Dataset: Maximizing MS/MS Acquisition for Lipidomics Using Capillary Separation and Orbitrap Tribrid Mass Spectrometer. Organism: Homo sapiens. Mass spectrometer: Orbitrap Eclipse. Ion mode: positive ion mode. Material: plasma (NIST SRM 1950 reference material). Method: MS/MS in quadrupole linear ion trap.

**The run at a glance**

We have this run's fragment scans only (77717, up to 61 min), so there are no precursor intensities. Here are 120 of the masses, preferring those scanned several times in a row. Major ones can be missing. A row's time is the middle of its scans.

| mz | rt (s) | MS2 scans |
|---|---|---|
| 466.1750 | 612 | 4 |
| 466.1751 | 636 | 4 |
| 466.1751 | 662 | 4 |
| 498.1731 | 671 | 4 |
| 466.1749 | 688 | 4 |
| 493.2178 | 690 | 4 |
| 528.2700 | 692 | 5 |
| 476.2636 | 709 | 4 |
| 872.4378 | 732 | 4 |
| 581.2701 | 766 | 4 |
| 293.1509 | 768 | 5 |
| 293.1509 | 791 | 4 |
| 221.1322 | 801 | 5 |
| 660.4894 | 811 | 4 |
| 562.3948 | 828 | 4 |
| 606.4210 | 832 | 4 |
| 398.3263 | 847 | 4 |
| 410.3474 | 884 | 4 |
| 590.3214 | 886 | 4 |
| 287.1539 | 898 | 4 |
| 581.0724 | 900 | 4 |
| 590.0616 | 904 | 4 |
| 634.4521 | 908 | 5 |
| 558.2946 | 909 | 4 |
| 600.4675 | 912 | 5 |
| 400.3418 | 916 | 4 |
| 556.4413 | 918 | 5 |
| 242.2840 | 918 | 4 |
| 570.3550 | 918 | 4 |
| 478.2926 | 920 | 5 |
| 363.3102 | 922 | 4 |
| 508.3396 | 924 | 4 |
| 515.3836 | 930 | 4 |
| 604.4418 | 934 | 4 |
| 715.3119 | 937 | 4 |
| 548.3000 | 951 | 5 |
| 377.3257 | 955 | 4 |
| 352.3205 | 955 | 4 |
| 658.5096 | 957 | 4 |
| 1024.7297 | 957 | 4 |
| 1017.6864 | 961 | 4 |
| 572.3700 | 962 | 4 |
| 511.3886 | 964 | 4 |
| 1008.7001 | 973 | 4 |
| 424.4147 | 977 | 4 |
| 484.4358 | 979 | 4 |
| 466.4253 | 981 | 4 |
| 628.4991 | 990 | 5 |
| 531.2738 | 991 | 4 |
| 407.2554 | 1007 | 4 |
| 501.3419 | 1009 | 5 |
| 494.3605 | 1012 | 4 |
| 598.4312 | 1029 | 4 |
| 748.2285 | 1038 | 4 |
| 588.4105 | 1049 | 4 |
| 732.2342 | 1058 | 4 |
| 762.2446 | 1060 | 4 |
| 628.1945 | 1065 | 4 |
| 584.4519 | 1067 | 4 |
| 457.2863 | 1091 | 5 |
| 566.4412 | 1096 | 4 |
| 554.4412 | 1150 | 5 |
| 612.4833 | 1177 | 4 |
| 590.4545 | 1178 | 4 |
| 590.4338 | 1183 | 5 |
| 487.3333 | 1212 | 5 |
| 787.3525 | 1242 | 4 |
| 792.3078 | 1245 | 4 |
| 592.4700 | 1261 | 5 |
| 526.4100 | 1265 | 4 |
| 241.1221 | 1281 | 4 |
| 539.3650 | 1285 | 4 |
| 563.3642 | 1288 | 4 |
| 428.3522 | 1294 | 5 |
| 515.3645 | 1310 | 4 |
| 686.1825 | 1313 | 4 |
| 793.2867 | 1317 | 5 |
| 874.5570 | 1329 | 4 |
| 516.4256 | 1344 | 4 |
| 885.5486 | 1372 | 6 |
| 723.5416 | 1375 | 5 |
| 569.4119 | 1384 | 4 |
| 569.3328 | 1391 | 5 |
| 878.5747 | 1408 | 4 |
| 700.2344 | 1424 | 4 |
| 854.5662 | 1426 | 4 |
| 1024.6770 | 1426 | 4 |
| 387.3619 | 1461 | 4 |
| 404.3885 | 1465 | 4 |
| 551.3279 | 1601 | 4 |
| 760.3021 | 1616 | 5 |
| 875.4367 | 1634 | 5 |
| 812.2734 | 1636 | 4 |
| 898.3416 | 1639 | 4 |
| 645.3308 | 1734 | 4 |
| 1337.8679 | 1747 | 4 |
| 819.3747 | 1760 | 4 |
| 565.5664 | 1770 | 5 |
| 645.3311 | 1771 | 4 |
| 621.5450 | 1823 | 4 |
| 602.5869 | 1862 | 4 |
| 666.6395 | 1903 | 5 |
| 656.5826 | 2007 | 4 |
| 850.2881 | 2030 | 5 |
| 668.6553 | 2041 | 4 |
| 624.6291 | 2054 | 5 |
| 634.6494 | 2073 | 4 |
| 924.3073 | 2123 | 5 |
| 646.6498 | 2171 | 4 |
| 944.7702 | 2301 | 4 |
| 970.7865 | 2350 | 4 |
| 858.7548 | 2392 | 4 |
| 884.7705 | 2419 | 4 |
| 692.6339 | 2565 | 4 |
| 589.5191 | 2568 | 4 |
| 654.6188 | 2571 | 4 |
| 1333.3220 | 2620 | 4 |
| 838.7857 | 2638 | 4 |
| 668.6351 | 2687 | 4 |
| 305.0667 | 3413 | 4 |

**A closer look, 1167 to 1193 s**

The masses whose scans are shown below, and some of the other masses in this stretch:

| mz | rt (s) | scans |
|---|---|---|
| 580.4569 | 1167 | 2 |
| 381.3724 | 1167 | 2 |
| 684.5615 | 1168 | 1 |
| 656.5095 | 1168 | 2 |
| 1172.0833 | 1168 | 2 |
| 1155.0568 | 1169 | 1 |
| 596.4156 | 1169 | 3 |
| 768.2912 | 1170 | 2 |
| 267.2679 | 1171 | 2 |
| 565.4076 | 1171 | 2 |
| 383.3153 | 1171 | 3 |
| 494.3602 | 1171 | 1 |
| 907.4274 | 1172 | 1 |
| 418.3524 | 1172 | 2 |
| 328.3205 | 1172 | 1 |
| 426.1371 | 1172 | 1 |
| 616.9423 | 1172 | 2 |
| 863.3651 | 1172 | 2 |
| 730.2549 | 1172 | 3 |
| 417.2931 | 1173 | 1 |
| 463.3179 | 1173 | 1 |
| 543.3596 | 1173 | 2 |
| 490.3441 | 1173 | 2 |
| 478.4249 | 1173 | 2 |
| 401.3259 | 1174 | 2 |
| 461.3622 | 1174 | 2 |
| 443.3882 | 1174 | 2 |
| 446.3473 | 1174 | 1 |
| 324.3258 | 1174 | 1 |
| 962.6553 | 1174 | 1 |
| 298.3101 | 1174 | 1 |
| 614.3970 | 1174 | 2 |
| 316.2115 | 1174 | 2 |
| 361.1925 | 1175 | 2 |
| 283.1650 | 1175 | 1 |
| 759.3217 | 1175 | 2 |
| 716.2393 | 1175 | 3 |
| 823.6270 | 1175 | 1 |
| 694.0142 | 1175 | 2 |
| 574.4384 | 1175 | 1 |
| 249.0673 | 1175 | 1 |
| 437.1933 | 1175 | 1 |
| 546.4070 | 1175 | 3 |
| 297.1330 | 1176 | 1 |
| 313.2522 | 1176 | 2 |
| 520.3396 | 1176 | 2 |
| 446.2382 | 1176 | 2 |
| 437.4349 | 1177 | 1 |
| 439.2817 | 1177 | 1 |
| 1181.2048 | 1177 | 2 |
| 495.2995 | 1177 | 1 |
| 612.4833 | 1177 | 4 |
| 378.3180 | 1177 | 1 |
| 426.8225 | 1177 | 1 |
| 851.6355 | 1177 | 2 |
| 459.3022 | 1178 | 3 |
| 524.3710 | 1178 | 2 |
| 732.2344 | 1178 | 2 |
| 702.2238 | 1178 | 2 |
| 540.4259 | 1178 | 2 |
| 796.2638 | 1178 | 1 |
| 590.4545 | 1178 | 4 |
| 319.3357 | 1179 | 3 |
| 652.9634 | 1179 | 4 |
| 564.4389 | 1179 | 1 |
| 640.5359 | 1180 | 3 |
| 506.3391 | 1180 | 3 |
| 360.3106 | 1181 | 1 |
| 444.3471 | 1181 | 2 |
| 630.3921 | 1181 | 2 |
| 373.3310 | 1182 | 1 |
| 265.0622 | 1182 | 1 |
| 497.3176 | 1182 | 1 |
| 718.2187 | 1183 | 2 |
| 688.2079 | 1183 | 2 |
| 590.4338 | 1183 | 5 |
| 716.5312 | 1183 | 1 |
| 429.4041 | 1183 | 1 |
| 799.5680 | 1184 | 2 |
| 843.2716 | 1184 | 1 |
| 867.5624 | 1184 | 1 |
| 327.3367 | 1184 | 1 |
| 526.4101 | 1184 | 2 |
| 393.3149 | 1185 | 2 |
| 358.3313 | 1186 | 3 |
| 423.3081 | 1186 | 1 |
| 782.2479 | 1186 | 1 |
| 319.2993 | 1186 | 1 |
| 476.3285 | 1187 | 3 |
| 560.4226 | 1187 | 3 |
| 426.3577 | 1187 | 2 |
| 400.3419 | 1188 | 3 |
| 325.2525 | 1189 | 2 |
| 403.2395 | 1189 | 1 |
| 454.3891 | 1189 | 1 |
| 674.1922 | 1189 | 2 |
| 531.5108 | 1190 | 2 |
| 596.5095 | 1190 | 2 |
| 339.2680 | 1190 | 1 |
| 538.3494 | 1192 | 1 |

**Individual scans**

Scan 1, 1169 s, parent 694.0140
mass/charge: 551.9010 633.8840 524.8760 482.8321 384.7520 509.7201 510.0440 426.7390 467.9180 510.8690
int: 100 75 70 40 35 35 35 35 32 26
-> Reads as inorganic or metal-containing ion.

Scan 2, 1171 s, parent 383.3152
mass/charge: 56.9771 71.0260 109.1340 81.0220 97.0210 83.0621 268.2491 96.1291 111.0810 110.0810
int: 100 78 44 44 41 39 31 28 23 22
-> Ion formula C23H43O4+; adduct and structure open. This scan alone may not settle the call. Much of the strong signal is not assigned to this ion.

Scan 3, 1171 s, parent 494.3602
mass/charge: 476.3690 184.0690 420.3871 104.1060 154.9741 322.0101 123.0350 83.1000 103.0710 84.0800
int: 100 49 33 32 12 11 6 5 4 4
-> Best ion formula, uncertain: C25H53NO6P+.

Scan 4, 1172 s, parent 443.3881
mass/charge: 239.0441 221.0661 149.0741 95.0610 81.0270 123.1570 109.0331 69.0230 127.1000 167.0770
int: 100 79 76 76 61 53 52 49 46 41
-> Best ion formula, uncertain: C30H51O2+. Much of the strong signal is not assigned to this ion.

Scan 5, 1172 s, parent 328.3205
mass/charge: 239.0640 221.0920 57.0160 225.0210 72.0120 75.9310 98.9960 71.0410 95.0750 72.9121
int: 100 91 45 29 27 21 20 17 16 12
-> Best ion formula, uncertain: C20H42NO2+.

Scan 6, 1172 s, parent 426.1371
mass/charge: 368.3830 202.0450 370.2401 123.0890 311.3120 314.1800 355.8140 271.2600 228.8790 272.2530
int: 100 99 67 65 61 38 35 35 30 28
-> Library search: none. Formula: undetermined.

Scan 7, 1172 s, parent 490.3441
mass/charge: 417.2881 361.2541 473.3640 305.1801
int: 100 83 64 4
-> Best ion formula, uncertain: C29H49NO3P+. This scan alone may not settle the call.

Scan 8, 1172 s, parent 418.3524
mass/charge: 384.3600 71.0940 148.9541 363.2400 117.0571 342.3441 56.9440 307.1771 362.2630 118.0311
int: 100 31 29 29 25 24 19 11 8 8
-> Ion formula C23H48NO5+; adduct and structure open. This scan alone may not settle the call. Much of the strong signal is not assigned to this ion.

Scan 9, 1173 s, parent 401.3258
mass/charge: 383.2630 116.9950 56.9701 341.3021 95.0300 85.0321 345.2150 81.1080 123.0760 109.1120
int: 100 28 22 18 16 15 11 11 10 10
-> Ion formula C23H45O5+; adduct and structure open. This scan alone may not settle the call. Much of the strong signal is not assigned to this ion.

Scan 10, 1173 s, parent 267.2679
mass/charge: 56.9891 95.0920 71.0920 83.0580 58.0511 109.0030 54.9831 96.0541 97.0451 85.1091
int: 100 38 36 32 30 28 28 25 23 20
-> Best ion formula, uncertain: C18H35O+. This scan alone may not settle the call. Much of the strong signal is not assigned to this ion.

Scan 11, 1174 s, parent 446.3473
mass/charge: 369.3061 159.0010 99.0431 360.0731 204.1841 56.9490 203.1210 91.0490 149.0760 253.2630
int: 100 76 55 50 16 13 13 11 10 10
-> Ion formula C24H48NO6+; adduct and structure open. This scan alone may not settle the call. Much of the strong signal is not assigned to this ion.

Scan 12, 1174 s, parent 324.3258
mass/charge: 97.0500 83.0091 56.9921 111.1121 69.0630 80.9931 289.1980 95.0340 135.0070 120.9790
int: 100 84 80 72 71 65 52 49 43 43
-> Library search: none. Formula: undetermined.

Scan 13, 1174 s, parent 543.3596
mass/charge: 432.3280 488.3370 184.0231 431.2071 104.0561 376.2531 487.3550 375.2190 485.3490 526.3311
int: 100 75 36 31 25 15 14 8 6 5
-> Best ion formula, uncertain: C33H52O4P+. This scan alone may not settle the call. Much of the strong signal is not assigned to this ion.

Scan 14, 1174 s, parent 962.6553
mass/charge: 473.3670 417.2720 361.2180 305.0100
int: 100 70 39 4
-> Best ion formula, uncertain: C58H94NO6P2+. This ion alone may not settle the call.

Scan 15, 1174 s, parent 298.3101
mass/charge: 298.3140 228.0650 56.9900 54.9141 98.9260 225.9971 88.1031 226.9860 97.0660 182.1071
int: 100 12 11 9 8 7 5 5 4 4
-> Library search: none. Formula: undetermined.

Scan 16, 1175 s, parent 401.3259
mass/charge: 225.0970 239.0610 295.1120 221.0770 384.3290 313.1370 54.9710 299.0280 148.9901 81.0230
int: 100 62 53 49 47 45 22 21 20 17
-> Ion formula C23H45O5+; adduct and structure open. This scan alone may not settle the call. Much of the strong signal is not assigned to this ion.

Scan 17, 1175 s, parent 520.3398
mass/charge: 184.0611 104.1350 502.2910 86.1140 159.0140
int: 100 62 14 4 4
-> Best ion formula, uncertain: C26H51NO7P+. This scan alone may not settle the call.

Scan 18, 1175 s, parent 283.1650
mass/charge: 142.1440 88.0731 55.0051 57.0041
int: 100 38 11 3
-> Best ion formula, uncertain: C14H23N2O4+. This scan alone may not settle the call. Much of the strong signal is not assigned to this ion.

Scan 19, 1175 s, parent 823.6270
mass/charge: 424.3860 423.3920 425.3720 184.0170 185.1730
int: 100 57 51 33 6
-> Best ion formula, uncertain: C46H88NaO10+. This scan alone may not settle the call.

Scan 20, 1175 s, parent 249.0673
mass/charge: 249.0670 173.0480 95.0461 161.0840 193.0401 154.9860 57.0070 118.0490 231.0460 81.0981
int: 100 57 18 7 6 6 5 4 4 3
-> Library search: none. Formula: undetermined.

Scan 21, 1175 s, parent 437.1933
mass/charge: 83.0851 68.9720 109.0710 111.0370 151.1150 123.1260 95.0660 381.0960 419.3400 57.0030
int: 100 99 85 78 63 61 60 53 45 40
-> Best ion formula, uncertain: C24H30NaO6+.

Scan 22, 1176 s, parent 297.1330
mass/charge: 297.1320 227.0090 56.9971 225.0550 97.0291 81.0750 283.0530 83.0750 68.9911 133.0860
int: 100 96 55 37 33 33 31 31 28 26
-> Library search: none. Formula: undetermined.

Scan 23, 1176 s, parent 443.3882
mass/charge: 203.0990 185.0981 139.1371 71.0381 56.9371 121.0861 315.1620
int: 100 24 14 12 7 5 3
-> Best ion formula, uncertain: C30H51O2+. This scan alone may not settle the call. Much of the strong signal is not assigned to this ion.

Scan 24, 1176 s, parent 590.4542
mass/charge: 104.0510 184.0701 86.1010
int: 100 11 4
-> Best ion formula, uncertain: C32H65NO6P+. This scan alone may not settle the call. Much of the strong signal is not assigned to this ion.

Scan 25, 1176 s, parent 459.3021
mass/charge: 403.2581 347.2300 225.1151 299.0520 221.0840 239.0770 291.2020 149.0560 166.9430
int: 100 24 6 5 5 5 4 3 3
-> Best ion formula, uncertain: C28H44O3P+. This scan alone may not settle the call.

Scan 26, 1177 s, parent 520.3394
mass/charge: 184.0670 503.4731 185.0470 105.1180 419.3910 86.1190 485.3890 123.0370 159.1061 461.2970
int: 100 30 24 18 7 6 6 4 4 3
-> Best ion formula, uncertain: C26H51NO7P+. Much of the strong signal is not assigned to this ion.

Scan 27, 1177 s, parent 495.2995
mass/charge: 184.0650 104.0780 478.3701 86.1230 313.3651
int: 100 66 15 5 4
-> Best ion formula, uncertain: C29H45NaO3P+. This ion alone may not settle the call.

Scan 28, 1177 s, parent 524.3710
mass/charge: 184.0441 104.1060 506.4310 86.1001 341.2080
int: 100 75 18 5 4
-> Ion formula C26H55NO7P+; adduct and structure open. This scan alone may not settle the call.

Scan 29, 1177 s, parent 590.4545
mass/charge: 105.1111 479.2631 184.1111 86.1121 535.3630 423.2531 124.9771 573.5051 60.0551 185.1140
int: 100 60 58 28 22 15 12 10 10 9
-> Best ion formula, uncertain: C32H65NO6P+. This scan alone may not settle the call. Much of the strong signal is not assigned to this ion.

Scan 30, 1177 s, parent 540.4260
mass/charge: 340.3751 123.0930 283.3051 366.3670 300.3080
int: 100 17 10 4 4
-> Ion formula C31H58NO6+; adduct and structure open. This scan alone may not settle the call.

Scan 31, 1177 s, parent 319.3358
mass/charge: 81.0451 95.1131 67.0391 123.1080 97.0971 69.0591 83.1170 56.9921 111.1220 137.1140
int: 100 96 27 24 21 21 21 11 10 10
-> Ion formula C23H43+; adduct and structure open. This scan alone may not settle the call. Much of the strong signal is not assigned to this ion.

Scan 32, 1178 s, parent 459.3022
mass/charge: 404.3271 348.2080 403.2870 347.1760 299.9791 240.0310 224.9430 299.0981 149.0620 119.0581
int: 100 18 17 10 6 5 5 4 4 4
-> Best ion formula, uncertain: C28H44O3P+. This scan alone may not settle the call.

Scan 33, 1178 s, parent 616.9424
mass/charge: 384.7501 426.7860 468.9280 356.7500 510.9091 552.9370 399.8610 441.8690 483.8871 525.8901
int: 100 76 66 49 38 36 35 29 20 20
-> Reads as inorganic or metal-containing ion.

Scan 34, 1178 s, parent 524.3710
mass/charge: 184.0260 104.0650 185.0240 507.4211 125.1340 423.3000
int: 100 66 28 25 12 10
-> Ion formula C26H55NO7P+; adduct and structure open. This scan alone may not settle the call. Much of the strong signal is not assigned to this ion.

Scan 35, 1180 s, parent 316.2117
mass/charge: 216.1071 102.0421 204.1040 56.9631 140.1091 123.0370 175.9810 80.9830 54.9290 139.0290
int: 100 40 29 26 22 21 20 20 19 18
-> Best ion formula, uncertain: C16H30NO5+. This scan alone may not settle the call. Much of the strong signal is not assigned to this ion.

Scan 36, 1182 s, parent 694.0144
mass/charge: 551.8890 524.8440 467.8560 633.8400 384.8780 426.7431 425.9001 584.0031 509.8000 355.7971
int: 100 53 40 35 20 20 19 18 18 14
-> Reads as inorganic or metal-containing ion.

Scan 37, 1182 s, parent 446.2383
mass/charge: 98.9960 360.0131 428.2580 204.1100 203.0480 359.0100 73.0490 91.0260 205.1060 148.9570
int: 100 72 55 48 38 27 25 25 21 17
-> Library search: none. Formula: undetermined.

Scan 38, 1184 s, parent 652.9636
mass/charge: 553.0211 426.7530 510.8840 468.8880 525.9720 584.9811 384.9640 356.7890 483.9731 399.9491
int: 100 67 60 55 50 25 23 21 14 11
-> Reads as inorganic or metal-containing ion.

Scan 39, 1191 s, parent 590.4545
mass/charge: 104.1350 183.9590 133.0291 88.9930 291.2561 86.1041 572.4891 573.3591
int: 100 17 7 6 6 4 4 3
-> Best ion formula, uncertain: C32H65NO6P+. This scan alone may not settle the call. Much of the strong signal is not assigned to this ion.

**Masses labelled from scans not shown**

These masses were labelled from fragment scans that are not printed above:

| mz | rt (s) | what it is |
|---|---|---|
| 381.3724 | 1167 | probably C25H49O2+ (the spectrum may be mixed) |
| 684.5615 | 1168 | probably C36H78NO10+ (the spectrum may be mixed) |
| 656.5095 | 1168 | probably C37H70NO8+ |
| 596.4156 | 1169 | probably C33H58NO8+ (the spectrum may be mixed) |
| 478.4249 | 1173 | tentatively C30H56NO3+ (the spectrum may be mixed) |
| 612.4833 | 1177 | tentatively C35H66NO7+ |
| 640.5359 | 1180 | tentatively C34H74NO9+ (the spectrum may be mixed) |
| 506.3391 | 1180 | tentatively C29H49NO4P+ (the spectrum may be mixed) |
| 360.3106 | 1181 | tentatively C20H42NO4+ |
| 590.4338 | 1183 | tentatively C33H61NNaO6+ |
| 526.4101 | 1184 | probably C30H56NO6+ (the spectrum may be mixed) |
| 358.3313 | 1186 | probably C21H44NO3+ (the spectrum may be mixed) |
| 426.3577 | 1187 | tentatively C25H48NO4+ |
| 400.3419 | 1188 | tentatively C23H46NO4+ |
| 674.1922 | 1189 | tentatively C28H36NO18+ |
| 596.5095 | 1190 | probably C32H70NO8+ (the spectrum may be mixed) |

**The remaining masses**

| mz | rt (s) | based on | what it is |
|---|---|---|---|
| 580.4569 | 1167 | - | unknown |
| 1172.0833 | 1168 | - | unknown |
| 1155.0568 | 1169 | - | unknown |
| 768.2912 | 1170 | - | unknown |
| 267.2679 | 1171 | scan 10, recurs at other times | tentatively C18H35O+ (the spectrum may be mixed) (perhaps background, or a peak's tail) |
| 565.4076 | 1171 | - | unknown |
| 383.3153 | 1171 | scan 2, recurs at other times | probably C23H43O4+ (the spectrum may be mixed) (perhaps background, or a peak's tail) |
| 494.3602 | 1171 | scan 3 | tentatively C25H53NO6P+ |
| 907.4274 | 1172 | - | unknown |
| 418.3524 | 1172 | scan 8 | probably C23H48NO5+ (the spectrum may be mixed) |
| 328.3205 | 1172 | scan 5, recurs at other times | tentatively C20H42NO2+ (perhaps background, or a peak's tail) |
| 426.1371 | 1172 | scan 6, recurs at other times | unknown (perhaps background, or a peak's tail) |
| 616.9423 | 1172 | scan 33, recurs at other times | probably an inorganic or metal-containing ion (perhaps background, or a peak's tail) |
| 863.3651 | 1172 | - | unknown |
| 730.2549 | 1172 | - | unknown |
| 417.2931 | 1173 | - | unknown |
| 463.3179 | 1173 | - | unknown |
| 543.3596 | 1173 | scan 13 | tentatively C33H52O4P+ (the spectrum may be mixed) |
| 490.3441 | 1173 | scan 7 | tentatively C29H49NO3P+ |
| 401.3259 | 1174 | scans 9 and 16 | probably C23H45O5+ (the spectrum may be mixed) |
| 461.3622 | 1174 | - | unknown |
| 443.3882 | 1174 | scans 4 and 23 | tentatively C30H51O2+ (the spectrum may be mixed) |
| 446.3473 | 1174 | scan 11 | probably C24H48NO6+ (the spectrum may be mixed) |
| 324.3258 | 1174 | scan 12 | unknown |
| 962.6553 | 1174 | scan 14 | tentatively C58H94NO6P2+ |
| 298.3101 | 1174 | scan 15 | unknown |
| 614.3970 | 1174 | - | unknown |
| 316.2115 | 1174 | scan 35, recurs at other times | tentatively C16H30NO5+ (the spectrum may be mixed) (perhaps background, or a peak's tail) |
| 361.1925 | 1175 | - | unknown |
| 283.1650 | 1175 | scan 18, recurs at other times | tentatively C14H23N2O4+ (the spectrum may be mixed) (perhaps background, or a peak's tail) |
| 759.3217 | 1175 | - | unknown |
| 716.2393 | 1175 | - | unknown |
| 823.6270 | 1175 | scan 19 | tentatively C46H88NaO10+ |
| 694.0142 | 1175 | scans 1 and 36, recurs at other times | probably an inorganic or metal-containing ion (perhaps background, or a peak's tail) |
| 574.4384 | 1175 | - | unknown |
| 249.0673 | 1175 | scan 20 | unknown |
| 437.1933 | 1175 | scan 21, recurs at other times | tentatively C24H30NaO6+ (perhaps background, or a peak's tail) |
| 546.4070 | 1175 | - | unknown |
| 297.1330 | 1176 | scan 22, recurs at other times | unknown (perhaps background, or a peak's tail) |
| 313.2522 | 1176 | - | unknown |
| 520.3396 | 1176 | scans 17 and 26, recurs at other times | tentatively C26H51NO7P+ (perhaps background, or a peak's tail) |
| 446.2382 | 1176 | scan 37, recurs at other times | unknown (perhaps background, or a peak's tail) |
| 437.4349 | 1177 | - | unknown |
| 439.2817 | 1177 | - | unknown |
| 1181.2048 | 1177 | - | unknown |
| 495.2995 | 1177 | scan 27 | tentatively C29H45NaO3P+ |
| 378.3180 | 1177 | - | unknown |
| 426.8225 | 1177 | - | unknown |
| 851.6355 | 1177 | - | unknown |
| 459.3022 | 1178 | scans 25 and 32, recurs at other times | tentatively C28H44O3P+ (perhaps background, or a peak's tail) |
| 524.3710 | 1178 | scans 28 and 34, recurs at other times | probably C26H55NO7P+ (perhaps background, or a peak's tail) |
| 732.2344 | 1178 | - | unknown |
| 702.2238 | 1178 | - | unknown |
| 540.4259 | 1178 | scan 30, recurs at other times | probably C31H58NO6+ (perhaps background, or a peak's tail) |
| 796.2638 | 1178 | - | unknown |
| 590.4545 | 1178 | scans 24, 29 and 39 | tentatively C32H65NO6P+ (the spectrum may be mixed) |
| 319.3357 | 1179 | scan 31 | probably C23H43+ (the spectrum may be mixed) |
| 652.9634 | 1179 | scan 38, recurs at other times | probably an inorganic or metal-containing ion (perhaps background, or a peak's tail) |
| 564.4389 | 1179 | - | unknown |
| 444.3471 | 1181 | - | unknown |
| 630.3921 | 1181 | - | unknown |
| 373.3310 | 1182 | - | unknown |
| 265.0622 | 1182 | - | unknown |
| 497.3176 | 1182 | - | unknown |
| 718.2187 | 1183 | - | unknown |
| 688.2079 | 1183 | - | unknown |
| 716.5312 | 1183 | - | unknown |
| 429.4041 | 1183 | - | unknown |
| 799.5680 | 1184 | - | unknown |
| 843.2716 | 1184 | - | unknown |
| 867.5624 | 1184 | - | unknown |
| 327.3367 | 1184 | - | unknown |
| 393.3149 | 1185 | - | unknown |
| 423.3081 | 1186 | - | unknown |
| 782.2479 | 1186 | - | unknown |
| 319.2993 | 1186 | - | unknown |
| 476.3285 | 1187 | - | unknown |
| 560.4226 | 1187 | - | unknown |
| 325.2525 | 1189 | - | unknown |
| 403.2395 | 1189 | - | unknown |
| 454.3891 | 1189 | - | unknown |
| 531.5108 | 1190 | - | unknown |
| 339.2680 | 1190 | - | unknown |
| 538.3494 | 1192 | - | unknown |